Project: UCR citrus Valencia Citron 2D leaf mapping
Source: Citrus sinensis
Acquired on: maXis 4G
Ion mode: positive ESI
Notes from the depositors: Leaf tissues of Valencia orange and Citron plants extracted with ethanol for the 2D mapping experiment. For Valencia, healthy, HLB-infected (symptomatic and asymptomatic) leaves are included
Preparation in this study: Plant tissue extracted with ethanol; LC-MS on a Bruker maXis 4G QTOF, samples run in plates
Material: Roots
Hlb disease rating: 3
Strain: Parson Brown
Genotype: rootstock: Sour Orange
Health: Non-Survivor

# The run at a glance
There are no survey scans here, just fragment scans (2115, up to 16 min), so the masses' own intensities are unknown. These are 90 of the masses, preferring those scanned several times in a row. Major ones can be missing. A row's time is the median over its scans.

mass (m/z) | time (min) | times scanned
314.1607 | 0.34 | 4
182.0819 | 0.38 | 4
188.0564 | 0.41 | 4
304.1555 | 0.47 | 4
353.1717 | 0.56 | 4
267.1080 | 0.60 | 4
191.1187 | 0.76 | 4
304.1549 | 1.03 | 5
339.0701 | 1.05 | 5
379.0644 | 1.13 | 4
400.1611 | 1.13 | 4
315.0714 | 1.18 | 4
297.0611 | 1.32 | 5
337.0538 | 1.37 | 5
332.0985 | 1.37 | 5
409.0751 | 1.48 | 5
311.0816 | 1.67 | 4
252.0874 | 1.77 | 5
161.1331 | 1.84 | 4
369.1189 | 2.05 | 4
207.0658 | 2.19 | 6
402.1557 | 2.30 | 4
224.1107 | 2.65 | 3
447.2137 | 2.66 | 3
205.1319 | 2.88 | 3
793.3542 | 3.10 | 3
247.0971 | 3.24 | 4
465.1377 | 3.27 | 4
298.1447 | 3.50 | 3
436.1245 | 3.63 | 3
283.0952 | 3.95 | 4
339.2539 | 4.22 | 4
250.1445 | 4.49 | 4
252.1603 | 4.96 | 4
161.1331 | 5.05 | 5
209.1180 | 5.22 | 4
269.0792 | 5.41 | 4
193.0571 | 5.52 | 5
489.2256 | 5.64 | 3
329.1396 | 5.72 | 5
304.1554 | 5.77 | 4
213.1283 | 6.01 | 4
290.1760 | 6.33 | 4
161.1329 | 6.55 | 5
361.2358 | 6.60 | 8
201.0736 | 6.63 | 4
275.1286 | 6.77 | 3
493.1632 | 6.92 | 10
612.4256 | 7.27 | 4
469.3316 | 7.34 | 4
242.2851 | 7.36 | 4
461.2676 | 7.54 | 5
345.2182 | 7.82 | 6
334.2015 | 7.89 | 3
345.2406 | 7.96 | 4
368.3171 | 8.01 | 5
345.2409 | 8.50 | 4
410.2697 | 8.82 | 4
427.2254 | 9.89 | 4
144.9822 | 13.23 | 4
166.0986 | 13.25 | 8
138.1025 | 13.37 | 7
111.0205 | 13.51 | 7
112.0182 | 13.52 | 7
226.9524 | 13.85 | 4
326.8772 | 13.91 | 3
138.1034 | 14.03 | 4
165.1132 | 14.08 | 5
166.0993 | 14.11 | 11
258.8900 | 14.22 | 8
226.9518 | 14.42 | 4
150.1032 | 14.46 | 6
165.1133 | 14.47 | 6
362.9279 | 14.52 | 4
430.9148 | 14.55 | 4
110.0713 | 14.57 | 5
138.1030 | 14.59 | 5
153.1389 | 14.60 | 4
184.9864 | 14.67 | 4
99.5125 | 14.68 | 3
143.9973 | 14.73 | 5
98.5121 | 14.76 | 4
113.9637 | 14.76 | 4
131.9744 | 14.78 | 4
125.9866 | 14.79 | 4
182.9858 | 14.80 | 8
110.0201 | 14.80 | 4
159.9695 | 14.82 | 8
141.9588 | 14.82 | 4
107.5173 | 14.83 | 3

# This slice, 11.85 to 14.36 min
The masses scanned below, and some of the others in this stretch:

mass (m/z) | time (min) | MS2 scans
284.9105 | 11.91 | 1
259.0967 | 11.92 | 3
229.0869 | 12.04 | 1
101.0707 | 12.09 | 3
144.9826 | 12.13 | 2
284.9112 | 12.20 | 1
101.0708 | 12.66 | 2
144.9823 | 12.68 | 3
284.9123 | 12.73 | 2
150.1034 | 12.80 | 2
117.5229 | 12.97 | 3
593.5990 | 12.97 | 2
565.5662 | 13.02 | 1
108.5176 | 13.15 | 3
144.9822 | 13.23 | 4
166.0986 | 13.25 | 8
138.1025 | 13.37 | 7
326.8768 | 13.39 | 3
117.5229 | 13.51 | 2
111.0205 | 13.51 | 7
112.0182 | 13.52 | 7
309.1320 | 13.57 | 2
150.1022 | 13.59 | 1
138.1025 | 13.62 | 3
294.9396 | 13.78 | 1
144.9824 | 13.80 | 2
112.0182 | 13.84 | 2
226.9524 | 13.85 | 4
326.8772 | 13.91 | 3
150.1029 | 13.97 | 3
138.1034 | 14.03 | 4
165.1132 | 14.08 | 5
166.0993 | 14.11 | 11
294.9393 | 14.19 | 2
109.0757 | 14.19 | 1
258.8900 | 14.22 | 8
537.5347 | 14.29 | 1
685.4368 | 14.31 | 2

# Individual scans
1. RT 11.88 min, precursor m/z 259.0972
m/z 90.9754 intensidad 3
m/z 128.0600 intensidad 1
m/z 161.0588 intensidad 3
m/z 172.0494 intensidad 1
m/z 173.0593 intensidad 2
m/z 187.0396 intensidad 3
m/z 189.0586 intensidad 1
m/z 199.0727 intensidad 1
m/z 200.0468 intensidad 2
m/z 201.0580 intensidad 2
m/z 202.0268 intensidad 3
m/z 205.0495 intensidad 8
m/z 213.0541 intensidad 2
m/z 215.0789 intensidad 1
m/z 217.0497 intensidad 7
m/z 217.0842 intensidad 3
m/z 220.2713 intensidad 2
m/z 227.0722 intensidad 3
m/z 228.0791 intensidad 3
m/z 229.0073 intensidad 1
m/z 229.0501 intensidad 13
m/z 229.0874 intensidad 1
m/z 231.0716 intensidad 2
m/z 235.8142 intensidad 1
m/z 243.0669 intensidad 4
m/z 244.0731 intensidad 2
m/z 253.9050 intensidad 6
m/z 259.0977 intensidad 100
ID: C15H15O4+; most likely C15H14O4 as [M+H]+. No structure assigned. Estimated probability 0.92.
Peak assignments: 259.0977 C15H15O4+ precursor; 243.0669 C14H11O4+ (CH4 lost); 229.0874 C14H13O3+ (CH2O lost); 229.0501 C13H9O4+ (C2H6 lost); 227.0722 C14H11O3+ (CH4O lost); 217.0842 C13H13O3+ (C2H2O lost); 217.0497 C12H9O4+ (C3H6 lost); 213.0541 C13H9O3+ (C2H6O lost); 205.0495 C11H9O4+ (C4H6 lost); 187.0396 C11H7O3+ (C4H8O lost); 173.0593 C11H9O2+ (C4H6O2 lost); 161.0588 C10H9O2+ (C5H6O2 lost)
Structure candidates for C15H14O4 [M+H]+, most likely first: 5-Methoxyseselin, COc1cc2c(c3oc(=O)ccc13)C=CC(C)(C)O2 0.16; Xanthoxyletin, COc1c2c(cc3oc(=O)ccc13)OC(C)(C)C=C2 0.08; Alloxanthoxyletin, COc1cc2oc(=O)ccc2c2c1C=CC(C)(C)O2 0.05; something else 0.71

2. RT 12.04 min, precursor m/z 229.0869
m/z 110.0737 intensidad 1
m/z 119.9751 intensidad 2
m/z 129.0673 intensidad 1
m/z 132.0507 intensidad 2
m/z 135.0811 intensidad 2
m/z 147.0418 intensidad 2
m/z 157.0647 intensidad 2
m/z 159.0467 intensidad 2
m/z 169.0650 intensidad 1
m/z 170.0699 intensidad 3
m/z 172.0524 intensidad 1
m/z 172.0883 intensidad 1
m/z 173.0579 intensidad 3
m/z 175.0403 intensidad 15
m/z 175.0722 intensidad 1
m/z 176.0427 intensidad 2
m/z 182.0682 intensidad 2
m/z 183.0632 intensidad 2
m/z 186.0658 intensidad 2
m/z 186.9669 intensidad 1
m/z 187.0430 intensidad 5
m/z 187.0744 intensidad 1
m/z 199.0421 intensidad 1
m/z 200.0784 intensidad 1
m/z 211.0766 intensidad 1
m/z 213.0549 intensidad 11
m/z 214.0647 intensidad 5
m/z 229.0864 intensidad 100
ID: Composition C14H13O3+; not identified further. Estimated probability 0.97.
Peak assignments: 229.0864 C14H13O3+ precursor; 213.0549 C13H9O3+ (CH4 lost); 211.0766 C14H11O2+ (H2O lost); 187.0744 C12H11O2+ (C2H2O lost); 175.0403 C10H7O3+ (C4H6 lost); 173.0579 C11H9O2+ (C3H4O lost); 169.0650 C12H9O+ (C2H4O2 lost); 157.0647 C11H9O+ (C3H4O2 lost)
Structure candidates, most likely first: 2-prop-1-en-2-yl-2,3-dihydrofuro[2,3-g]chromen-6-one, C=C(C)C1Cc2cc3oc(=O)ccc3cc2O1 as [M+H]+ 0.04; Seselin, CC1(C)C=Cc2c(ccc3ccc(=O)oc23)O1 as [M+H]+ 0.04; Marmesin, CC(C)(O)C1Cc2cc3ccc(=O)oc3cc2O1 as [M+H-H2O]+ 0.03; something else 0.89

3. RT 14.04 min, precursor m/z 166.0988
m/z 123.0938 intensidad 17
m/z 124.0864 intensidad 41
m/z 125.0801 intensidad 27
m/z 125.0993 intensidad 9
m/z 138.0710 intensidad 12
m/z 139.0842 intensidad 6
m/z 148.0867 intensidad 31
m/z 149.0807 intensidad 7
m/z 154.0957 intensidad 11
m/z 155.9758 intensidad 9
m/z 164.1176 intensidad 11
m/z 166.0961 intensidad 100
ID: Best ion formula, uncertain: C8H12N3O+. This scan alone may not settle the call.

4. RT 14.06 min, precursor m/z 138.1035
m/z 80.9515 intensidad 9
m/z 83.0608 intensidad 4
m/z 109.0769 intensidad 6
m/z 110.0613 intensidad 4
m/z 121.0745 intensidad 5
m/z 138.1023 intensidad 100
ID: C7H12N3+; most likely C7H11N3 as [M+H]+. No structure assigned. This scan alone may not settle the call. Estimated probability 0.83.
Peak assignments: 138.1023 C7H12N3+ precursor; 121.0745 C7H9N2+ (NH3 lost); 109.0769 C6H9N2+ (CH3N lost); 83.0608 C4H7N2+ (C3H5N lost)
Structure candidates for C7H11N3 [M+H]+, most likely first: 8-methyl-2,5-diazabicyclo[4.1.1]octa-2,4-dien-7-amine, CC1C2N=CC=NC1C2N 0.22; 2-(6-methylpyrimidin-4-yl)ethanamine, Cc1cc(CCN)ncn1 0.05; (4,6-dimethylpyrimidin-2-yl)methanamine, Cc1cc(C)nc(CN)n1 0.04; something else 0.69

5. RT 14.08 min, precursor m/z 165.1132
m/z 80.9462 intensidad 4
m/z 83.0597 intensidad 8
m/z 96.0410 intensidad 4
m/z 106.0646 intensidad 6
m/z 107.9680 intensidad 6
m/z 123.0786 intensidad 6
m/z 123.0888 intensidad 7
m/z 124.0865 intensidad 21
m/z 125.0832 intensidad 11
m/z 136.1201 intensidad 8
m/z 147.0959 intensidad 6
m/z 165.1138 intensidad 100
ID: Best ion formula, uncertain: C8H13N4+. Estimated probability 0.73.
Peak assignments: 165.1138 C8H13N4+ precursor; 125.0832 C5H9N4+ (C3H4 lost); 124.0865 C6H10N3+ (C2H3N lost); 106.0646 C7H8N+ (CH5N3 lost); 83.0597 C4H7N2+ (C4H6N2 lost)

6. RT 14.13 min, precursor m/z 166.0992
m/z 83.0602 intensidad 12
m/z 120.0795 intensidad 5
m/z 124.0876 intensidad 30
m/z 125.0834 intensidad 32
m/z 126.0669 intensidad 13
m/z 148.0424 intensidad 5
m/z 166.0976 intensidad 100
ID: Losses from the precursor: C2H2O to 124.0876. Small ions: 83.0602 C4H7N2+. No confident formula. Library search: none.

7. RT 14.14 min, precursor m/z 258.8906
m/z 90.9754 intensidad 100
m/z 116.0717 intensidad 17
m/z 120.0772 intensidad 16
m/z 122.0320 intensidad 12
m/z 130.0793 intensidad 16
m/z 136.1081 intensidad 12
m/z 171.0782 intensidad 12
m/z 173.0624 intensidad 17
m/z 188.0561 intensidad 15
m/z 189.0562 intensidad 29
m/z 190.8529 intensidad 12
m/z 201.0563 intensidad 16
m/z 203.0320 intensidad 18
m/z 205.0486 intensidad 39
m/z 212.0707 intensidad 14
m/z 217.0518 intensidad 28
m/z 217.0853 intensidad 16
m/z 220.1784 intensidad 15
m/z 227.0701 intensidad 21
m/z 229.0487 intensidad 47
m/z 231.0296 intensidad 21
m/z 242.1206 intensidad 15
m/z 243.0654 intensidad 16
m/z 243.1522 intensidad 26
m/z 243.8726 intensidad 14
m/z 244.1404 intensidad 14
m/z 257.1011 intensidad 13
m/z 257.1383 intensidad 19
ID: Probably not a sample metabolite as such: salt cluster ion, CH5O4Cl2Na3K+. This scan alone may not settle the call. Estimated probability 0.94.

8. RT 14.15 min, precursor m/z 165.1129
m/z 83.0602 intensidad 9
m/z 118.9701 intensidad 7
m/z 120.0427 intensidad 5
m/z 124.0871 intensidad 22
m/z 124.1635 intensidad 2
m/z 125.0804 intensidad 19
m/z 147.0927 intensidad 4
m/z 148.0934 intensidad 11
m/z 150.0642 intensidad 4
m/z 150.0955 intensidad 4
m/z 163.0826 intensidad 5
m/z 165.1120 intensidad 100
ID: Composition C8H13N4+; not identified further. This scan alone may not settle the call.

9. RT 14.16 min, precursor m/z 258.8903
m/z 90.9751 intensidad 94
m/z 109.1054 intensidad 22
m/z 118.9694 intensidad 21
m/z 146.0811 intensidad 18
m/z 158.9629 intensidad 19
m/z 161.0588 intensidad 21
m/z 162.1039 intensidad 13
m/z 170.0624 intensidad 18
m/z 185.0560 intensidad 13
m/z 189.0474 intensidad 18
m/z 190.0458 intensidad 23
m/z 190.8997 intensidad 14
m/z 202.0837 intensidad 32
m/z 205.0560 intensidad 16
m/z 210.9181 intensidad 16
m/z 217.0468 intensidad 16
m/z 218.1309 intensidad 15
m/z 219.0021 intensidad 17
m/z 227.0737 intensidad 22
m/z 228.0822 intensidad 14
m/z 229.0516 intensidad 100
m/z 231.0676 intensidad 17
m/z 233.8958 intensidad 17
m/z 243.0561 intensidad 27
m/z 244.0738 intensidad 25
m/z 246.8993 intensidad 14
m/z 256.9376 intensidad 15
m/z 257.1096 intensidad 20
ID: Probably not a sample metabolite as such: salt cluster ion, CH5O4Cl2Na3K+. This scan alone may not settle the call. Estimated probability 0.94.

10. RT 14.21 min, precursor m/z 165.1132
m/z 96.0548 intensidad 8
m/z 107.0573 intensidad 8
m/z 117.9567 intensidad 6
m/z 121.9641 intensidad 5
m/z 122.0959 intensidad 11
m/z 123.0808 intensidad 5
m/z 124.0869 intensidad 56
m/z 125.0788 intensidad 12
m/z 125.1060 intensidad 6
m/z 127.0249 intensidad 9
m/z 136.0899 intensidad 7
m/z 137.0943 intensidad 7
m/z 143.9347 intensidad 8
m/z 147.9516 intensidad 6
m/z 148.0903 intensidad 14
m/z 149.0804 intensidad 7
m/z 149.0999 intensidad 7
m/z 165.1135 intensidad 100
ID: Best ion formula, uncertain: C8H13N4+.

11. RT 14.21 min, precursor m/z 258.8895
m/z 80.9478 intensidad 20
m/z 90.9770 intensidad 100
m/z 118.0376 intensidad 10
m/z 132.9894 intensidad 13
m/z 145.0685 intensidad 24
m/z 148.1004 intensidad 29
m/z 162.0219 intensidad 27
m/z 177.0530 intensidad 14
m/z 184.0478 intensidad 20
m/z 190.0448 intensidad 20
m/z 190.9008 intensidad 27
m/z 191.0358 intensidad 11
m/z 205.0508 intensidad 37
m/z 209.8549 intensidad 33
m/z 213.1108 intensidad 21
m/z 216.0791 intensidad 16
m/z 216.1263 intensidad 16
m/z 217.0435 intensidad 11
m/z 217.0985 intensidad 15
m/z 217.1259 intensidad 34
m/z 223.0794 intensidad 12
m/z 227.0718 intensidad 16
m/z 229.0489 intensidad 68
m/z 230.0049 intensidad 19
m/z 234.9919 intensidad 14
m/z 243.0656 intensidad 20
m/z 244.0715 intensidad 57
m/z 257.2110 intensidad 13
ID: Probably not a sample metabolite as such: salt cluster ion, CH5O4Cl2Na3K+. This scan alone may not settle the call. Estimated probability 0.94.

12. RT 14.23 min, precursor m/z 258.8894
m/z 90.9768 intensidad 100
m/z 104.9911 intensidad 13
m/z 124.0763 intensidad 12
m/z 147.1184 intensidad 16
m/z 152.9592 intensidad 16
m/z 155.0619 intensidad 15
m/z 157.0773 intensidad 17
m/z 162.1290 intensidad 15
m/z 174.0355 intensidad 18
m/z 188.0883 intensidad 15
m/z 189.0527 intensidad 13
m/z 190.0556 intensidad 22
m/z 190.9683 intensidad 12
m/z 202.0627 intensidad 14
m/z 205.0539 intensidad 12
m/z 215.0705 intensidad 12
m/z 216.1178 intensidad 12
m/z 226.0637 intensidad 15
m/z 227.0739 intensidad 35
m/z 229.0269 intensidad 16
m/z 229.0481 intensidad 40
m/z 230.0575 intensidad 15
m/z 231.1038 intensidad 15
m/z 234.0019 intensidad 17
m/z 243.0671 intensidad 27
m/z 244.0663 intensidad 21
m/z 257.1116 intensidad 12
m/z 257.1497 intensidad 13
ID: Probably not a sample metabolite as such: salt cluster ion, CH5O4Cl2Na3K+. This scan alone may not settle the call. Estimated probability 0.94.

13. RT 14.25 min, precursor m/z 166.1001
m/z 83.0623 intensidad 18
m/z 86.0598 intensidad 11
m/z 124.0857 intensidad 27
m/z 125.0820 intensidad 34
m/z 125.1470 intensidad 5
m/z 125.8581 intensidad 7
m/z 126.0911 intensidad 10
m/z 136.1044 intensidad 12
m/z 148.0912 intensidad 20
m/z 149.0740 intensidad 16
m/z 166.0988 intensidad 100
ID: Losses from the precursor: NH3 to 149.0740. No confident formula. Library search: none.

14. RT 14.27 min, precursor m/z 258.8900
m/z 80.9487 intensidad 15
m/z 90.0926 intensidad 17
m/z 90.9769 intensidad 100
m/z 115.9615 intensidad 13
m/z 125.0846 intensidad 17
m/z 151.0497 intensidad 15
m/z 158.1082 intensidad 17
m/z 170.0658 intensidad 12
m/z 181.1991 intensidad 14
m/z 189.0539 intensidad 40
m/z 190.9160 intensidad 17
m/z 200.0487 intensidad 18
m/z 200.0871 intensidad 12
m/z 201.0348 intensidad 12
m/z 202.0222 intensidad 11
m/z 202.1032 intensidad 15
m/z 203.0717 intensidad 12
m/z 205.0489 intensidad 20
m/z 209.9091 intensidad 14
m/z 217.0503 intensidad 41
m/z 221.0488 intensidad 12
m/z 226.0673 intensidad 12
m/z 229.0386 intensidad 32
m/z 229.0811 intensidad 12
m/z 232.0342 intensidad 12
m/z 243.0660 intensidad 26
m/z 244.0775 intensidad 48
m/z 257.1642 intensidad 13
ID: Probably not a sample metabolite as such: salt cluster ion, CH5O4Cl2Na3K+. This scan alone may not settle the call. Estimated probability 0.94.

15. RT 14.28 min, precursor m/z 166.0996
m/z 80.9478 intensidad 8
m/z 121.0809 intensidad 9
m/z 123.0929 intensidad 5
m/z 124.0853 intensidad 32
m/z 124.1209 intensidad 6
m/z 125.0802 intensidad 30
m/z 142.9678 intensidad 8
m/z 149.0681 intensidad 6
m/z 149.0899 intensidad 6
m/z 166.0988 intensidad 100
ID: Losses from the precursor: HNCO to 123.0929. Small ions: 123.0929 C7H11N2+. No confident formula. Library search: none.

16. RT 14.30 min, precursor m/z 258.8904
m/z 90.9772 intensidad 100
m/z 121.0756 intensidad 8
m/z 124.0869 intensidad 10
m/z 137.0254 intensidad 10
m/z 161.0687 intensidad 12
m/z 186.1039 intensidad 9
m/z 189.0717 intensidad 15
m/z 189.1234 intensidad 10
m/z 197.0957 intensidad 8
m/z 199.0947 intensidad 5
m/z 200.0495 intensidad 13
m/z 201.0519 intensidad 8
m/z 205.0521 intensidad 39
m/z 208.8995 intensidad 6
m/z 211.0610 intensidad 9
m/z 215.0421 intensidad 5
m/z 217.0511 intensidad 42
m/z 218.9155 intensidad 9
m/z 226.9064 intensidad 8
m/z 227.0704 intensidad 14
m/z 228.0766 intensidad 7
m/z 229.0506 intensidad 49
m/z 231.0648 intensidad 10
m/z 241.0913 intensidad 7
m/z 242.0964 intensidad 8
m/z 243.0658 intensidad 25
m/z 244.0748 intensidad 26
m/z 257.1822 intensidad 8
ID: Probably not a sample metabolite as such: salt cluster ion, CH5O4Cl2Na3K+. This scan alone may not settle the call. Estimated probability 0.94.

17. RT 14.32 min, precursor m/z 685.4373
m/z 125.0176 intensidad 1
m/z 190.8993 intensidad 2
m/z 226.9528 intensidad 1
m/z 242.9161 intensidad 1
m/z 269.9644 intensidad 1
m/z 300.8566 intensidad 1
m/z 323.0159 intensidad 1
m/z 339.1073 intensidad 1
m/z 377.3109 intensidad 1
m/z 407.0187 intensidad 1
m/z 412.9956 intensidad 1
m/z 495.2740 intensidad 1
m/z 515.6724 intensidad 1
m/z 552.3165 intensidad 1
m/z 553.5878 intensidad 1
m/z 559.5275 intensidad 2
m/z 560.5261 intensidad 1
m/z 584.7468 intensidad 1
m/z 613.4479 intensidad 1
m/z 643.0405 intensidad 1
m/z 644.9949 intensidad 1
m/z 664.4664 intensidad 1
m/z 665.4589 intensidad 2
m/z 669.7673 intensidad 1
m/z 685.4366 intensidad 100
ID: Composition C42H63NaO4P+; not identified further. This ion alone may not settle the call.

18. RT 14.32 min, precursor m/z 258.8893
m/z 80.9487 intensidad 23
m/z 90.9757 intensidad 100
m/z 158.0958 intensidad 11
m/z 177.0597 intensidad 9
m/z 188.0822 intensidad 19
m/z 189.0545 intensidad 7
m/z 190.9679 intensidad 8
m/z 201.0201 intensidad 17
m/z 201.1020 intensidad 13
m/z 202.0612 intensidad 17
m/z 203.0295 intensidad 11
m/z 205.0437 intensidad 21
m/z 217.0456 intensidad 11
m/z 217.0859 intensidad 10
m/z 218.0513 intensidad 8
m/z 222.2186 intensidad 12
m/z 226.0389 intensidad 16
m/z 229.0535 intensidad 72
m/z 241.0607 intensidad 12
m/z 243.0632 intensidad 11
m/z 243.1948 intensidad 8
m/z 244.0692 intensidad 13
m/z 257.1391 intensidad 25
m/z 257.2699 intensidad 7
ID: Probably not a sample metabolite as such: salt cluster ion, CH5O4Cl2Na3K+. This scan alone may not settle the call. Estimated probability 0.94.

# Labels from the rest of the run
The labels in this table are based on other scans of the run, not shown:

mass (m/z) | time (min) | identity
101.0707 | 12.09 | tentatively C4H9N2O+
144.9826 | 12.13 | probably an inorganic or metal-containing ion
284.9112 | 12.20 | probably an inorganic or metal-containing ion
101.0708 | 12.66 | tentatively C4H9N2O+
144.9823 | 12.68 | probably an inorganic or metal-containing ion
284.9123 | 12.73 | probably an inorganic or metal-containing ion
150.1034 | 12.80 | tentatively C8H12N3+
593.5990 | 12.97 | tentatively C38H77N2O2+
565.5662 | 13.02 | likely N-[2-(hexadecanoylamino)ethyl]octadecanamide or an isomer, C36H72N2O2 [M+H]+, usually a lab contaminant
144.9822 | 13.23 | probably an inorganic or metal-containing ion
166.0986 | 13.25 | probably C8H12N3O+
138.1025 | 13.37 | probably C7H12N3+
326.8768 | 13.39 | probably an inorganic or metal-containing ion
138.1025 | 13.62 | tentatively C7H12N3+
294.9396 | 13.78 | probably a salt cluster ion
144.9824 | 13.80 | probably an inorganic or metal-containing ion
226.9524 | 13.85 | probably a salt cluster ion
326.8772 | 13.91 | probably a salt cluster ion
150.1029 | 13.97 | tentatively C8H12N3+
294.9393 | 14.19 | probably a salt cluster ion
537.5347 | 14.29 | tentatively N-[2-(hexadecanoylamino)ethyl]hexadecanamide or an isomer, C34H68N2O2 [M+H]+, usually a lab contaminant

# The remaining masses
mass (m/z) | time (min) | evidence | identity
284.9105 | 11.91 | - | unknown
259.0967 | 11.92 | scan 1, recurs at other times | probably C15H14O4 [M+H]+ (perhaps background, or a peak's tail)
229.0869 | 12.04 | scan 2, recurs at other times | C14H13O3+ (perhaps background, or a peak's tail)
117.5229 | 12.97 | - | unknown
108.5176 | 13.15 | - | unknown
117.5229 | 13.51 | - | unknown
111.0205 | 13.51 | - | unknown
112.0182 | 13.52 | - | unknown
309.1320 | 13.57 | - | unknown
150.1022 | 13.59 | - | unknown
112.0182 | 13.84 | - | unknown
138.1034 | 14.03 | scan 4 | probably C7H11N3 [M+H]+
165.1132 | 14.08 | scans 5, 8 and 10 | tentatively C8H13N4+
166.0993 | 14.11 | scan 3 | tentatively C8H12N3O+
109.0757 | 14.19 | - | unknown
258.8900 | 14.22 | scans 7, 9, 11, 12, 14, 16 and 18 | probably a salt cluster ion
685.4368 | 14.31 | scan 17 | probably C42H63NaO4P+